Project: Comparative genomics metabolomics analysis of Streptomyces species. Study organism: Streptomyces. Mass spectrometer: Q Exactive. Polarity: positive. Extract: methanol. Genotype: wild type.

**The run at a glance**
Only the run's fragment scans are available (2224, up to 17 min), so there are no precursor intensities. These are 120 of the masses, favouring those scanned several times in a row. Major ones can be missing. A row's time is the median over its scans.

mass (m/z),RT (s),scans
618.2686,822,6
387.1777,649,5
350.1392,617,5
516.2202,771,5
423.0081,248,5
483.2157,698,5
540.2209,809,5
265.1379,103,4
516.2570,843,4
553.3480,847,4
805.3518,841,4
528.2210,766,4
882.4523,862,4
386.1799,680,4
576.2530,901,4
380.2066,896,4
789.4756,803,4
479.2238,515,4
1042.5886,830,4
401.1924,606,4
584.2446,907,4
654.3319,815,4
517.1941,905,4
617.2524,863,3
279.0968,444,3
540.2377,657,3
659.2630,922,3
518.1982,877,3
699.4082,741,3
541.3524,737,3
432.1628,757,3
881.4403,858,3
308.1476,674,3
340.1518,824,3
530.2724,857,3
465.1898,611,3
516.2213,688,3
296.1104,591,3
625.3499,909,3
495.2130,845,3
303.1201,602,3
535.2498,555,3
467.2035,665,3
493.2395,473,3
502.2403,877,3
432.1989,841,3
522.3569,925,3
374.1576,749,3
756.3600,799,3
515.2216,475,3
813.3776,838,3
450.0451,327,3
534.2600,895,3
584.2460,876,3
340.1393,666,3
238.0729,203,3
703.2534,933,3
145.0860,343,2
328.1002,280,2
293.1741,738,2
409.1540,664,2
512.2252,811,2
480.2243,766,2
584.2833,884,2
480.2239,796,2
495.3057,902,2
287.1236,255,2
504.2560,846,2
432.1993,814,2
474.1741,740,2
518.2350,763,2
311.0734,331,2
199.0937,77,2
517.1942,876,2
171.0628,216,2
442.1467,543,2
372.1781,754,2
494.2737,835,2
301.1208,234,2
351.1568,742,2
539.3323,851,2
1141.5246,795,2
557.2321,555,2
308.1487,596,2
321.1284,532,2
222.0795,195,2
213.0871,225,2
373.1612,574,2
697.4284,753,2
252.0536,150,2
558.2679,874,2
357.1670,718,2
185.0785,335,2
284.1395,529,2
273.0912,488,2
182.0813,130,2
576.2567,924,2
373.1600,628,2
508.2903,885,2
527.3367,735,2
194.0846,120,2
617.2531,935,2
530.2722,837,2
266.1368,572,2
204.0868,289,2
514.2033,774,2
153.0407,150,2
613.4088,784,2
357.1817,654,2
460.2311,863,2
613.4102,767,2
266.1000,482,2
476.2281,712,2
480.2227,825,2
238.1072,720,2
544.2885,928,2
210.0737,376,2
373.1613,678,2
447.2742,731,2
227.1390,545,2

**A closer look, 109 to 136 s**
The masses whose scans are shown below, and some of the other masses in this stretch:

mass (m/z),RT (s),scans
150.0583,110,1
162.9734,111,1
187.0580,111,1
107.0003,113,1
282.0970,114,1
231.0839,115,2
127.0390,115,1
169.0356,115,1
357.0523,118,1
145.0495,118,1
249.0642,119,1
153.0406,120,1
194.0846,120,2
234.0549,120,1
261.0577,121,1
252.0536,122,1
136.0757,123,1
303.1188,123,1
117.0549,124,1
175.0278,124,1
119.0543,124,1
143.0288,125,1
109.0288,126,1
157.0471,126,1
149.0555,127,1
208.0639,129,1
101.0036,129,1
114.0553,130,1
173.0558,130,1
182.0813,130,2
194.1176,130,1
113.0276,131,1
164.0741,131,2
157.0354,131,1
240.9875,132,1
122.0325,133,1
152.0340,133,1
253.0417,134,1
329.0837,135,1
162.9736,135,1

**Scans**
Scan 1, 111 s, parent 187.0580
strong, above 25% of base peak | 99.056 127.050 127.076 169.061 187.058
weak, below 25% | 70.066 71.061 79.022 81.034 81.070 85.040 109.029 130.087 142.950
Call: Tentative composition C6H12NaO5+. This spectrum alone may not be enough to confirm it. Much of the strong signal is not assigned to this ion.

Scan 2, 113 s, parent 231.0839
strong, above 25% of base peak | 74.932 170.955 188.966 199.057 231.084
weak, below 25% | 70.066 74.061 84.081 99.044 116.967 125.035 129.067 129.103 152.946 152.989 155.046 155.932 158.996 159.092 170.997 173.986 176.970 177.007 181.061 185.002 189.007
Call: Losses from the precursor: CH4O to 199.057. Fragments with one fitting formula: 159.092 C10H11N2+, 155.046 C6H7N2O3+, 125.035 C5H5N2O2+, 84.081 C5H10N+, 70.066 C4H8N+.

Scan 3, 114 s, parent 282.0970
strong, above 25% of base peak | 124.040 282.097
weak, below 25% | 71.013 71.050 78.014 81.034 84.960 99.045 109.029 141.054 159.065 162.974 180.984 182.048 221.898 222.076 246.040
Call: Formula candidates: C13H16NO6+ 0.62. The first would be C13H15NO6 as [M+H]+. Assuming C13H16NO6+: assigned ions: 222.076 C11H12NO4+, 159.065 C7H11O4+, 141.054 C7H9O3+, 124.040 C6H6NO2+, 109.029 C6H5O2+, 99.045 C5H7O2+, 81.034 C5H5O+, 71.050 C4H7O+, 71.013 C3H3O2+. Losses from the precursor: C2H4O2 to 222.076.

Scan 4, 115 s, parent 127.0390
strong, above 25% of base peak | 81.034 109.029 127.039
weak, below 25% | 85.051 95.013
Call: Composition C6H7O3+; not identified further.
Assigned peaks:
  127.039: C6H7O3+ precursor
  109.029: C6H5O2+ loss of H2O
  95.013: C5H3O2+ loss of CH4O
  81.034: C5H5O+ loss of CH2O2

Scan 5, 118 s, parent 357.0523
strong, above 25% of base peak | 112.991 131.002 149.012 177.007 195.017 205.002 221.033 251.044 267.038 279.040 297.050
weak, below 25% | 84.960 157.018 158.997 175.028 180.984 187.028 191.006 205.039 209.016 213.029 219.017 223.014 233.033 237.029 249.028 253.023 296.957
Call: Likely metal adduct ion.

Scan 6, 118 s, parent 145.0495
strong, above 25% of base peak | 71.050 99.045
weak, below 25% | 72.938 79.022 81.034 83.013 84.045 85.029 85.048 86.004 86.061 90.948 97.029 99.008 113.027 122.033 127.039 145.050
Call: Composition C6H9O4+; not identified further.
Assigned peaks:
  145.050: C6H9O4+ precursor
  127.039: C6H7O3+ loss of H2O
  99.045: C5H7O2+ loss of CH2O2
  99.008: C4H3O3+ loss of C2H6O
  97.029: C5H5O2+ loss of CH4O2
  85.029: C4H5O2+ loss of C2H4O2
  83.013: C4H3O2+ loss of C2H6O2
  81.034: C5H5O+ loss of CH2O2 + H2O
  71.050: C4H7O+ loss of C2H2O3

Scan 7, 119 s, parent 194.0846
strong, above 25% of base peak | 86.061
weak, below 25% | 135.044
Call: C7H16NO3S+; most likely C7H15NO3S as [M+H]+. No structure assigned.
Assigned peaks:
  86.061: C4H8NO+

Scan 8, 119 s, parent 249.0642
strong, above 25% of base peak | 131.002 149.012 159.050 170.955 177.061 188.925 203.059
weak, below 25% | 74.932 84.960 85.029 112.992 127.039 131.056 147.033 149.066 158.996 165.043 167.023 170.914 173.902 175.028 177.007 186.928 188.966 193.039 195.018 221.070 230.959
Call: Losses from the precursor: CO to 221.070, CH2O2 to 203.059. Fragments with one fitting formula: 127.039 C6H7O3+, 85.029 C4H5O2+.

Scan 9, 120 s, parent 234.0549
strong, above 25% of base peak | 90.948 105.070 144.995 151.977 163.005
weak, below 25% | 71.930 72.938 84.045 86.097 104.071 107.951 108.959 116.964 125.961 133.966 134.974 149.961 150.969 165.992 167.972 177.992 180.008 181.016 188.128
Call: Losses from the precursor: C4H8 to 177.992. Fragments with one fitting formula: 104.071 C4H10NO2+, 86.097 C5H12N+.

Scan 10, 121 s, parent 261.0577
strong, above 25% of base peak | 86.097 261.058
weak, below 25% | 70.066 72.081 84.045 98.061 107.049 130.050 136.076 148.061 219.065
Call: No annotation.

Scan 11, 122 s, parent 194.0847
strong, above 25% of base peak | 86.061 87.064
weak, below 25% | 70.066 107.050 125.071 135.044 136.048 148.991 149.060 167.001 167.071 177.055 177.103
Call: Tentative composition C7H16NO3S+. Much of the strong signal is not assigned to this ion.

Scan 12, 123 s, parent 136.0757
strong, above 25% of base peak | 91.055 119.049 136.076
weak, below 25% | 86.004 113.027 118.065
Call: Composition C8H10NO+; not identified further.
Assigned peaks:
  136.076: C8H10NO+ precursor
  119.049: C8H7O+ loss of NH3
  118.065: C8H8N+ loss of H2O
  91.055: C7H7+ loss of CH3NO

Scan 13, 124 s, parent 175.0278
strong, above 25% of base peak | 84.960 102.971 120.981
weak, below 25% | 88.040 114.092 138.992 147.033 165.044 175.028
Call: Reads as calcium adduct ion (CaC5H11O4+).

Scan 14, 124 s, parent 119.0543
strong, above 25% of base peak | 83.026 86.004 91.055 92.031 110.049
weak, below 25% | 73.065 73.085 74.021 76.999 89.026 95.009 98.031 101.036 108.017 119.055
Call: Fragments with one fitting formula: 73.065 C4H9O+.

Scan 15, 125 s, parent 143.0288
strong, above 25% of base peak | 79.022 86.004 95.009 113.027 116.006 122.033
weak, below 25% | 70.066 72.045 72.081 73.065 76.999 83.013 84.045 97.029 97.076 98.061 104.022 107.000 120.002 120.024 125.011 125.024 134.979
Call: Fragments with one fitting formula: 84.045 C4H6NO+.

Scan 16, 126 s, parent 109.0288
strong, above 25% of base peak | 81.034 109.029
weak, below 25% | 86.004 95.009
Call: Composition C6H5O2+; not identified further.
Assigned peaks:
  109.029: C6H5O2+ precursor
  81.034: C5H5O+ loss of CO
Possible structures (probability):
  1,4-benzoquinone, O=C1C=CC(=O)C=C1 as [M+H]+, p=0.23
  1,2-Benzoquinone, O=C1C=CC=CC1=O as [M+H]+, p=0.15
  5-Hydroxymethyl-2-furancarboxaldehyde, O=Cc1ccc(CO)o1 as [M+H-H2O]+, p=0.14
  Pyrogallol, Oc1cccc(O)c1O as [M+H-H2O]+, p=0.04
  Hydroxyquinol, Oc1ccc(O)c(O)c1 as [M+H-H2O]+, p=0.03
  not listed, p=0.41

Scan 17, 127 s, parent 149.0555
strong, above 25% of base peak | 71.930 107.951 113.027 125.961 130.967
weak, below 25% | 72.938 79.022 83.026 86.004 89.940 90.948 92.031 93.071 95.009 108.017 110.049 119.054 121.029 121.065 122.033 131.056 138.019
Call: Unassigned.

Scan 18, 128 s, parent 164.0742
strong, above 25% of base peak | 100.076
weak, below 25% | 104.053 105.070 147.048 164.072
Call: Composition C6H14NO2S+; not identified further.
Assigned peaks:
  147.048: C6H11O2S+ loss of NH3
  104.053: C4H10NS+ loss of C2H4O2
  100.076: C5H10NO+ loss of CH4OS

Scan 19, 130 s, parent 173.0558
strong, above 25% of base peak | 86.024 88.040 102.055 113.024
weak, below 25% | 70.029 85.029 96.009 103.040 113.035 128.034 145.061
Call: [M+H]+ of C6H8N2O4; best candidate, uncertain: methyl 2,6-dioxo-1,3-diazinane-4-carboxylate, COC(=O)C1CC(=O)NC(=O)N1.
Assigned peaks:
  145.061: C5H9N2O3+ loss of CO
  128.034: C5H6NO3+ loss of CH3NO
  113.035: C4H5N2O2+ loss of C2H4O2
  113.024: C5H5O3+ loss of CH4N2O
  103.040: C4H7O3+ loss of C2H2N2O
  102.055: C4H8NO2+ loss of C2HNO2
  96.009: C4H2NO2+ loss of C2H7NO2
  88.040: C3H6NO2+ loss of C3H3NO2
  86.024: C3H4NO2+ loss of C3H5NO2
  85.029: C4H5O2+ loss of C2H4N2O2
  70.029: C3H4NO+
Possible structures for C6H8N2O4 [M+H]+ (probability):
  methyl 2,6-dioxo-1,3-diazinane-4-carboxylate, COC(=O)C1CC(=O)NC(=O)N1, p=0.62
  methyl 2-amino-4-isocyanato-4-oxobutanoate, COC(=O)C(N)CC(=O)N=C=O, p=0.08
  2-(2,6-dioxo-1,3-diazinan-4-yl)acetic acid, O=C(O)CC1CC(=O)NC(=O)N1, p=0.04
  not listed, p=0.26

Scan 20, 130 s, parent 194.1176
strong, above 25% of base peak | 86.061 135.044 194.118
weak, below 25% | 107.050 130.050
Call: Composition C11H16NO2+; not identified further.
Assigned peaks:
  194.118: C11H16NO2+ precursor
  135.044: C8H7O2+ loss of C3H9N
  107.050: C7H7O+ loss of C4H9NO
  86.061: C4H8NO+

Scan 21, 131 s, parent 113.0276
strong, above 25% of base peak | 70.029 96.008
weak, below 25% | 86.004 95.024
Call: Unassigned.

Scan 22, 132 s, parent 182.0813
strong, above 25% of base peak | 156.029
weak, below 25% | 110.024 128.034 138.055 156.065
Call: C9H12NO3+; most likely C9H11NO3 as [M+H]+. No structure assigned. Much of the strong signal is not assigned to this ion.

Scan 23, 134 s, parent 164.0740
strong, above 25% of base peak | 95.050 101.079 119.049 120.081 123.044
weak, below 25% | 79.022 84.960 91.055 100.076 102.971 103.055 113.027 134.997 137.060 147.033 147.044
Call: Tentative composition C6H14NO2S+. Much of the strong signal is not assigned to this ion.

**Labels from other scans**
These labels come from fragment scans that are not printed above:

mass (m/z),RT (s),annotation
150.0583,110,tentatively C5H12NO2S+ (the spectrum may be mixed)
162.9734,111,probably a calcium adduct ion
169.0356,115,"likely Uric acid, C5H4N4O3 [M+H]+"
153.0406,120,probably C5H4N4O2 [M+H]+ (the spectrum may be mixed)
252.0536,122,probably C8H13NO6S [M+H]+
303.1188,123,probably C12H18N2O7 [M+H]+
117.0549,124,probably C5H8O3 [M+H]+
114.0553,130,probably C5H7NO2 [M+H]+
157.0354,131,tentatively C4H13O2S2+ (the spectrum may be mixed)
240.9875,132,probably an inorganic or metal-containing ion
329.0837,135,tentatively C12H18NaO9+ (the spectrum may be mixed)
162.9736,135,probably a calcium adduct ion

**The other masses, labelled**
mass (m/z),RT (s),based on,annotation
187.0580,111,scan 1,tentatively C6H12NaO5+ (the spectrum may be mixed)
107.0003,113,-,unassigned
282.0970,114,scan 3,unassigned
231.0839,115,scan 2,unassigned
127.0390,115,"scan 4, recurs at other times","C6H7O3+ (perhaps background, or a peak's tail)"
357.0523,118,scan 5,probably a metal adduct ion
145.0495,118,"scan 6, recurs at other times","C6H9O4+ (perhaps background, or a peak's tail)"
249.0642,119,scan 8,unassigned
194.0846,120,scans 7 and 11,probably C7H15NO3S [M+H]+
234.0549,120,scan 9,unassigned
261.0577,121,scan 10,unassigned
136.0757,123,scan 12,C8H10NO+
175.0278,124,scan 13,probably a calcium adduct ion
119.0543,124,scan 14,unassigned
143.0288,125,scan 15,unassigned
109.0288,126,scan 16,C6H5O2+
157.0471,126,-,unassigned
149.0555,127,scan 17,unassigned
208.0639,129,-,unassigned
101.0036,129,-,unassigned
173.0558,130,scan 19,"tentatively methyl 2,6-dioxo-1,3-diazinane-4-carboxylate, C6H8N2O4 [M+H]+"
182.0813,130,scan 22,probably C9H11NO3 [M+H]+ (the spectrum may be mixed)
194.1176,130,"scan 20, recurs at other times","C11H16NO2+ (perhaps background, or a peak's tail)"
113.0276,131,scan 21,unassigned
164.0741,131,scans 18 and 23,C6H14NO2S+
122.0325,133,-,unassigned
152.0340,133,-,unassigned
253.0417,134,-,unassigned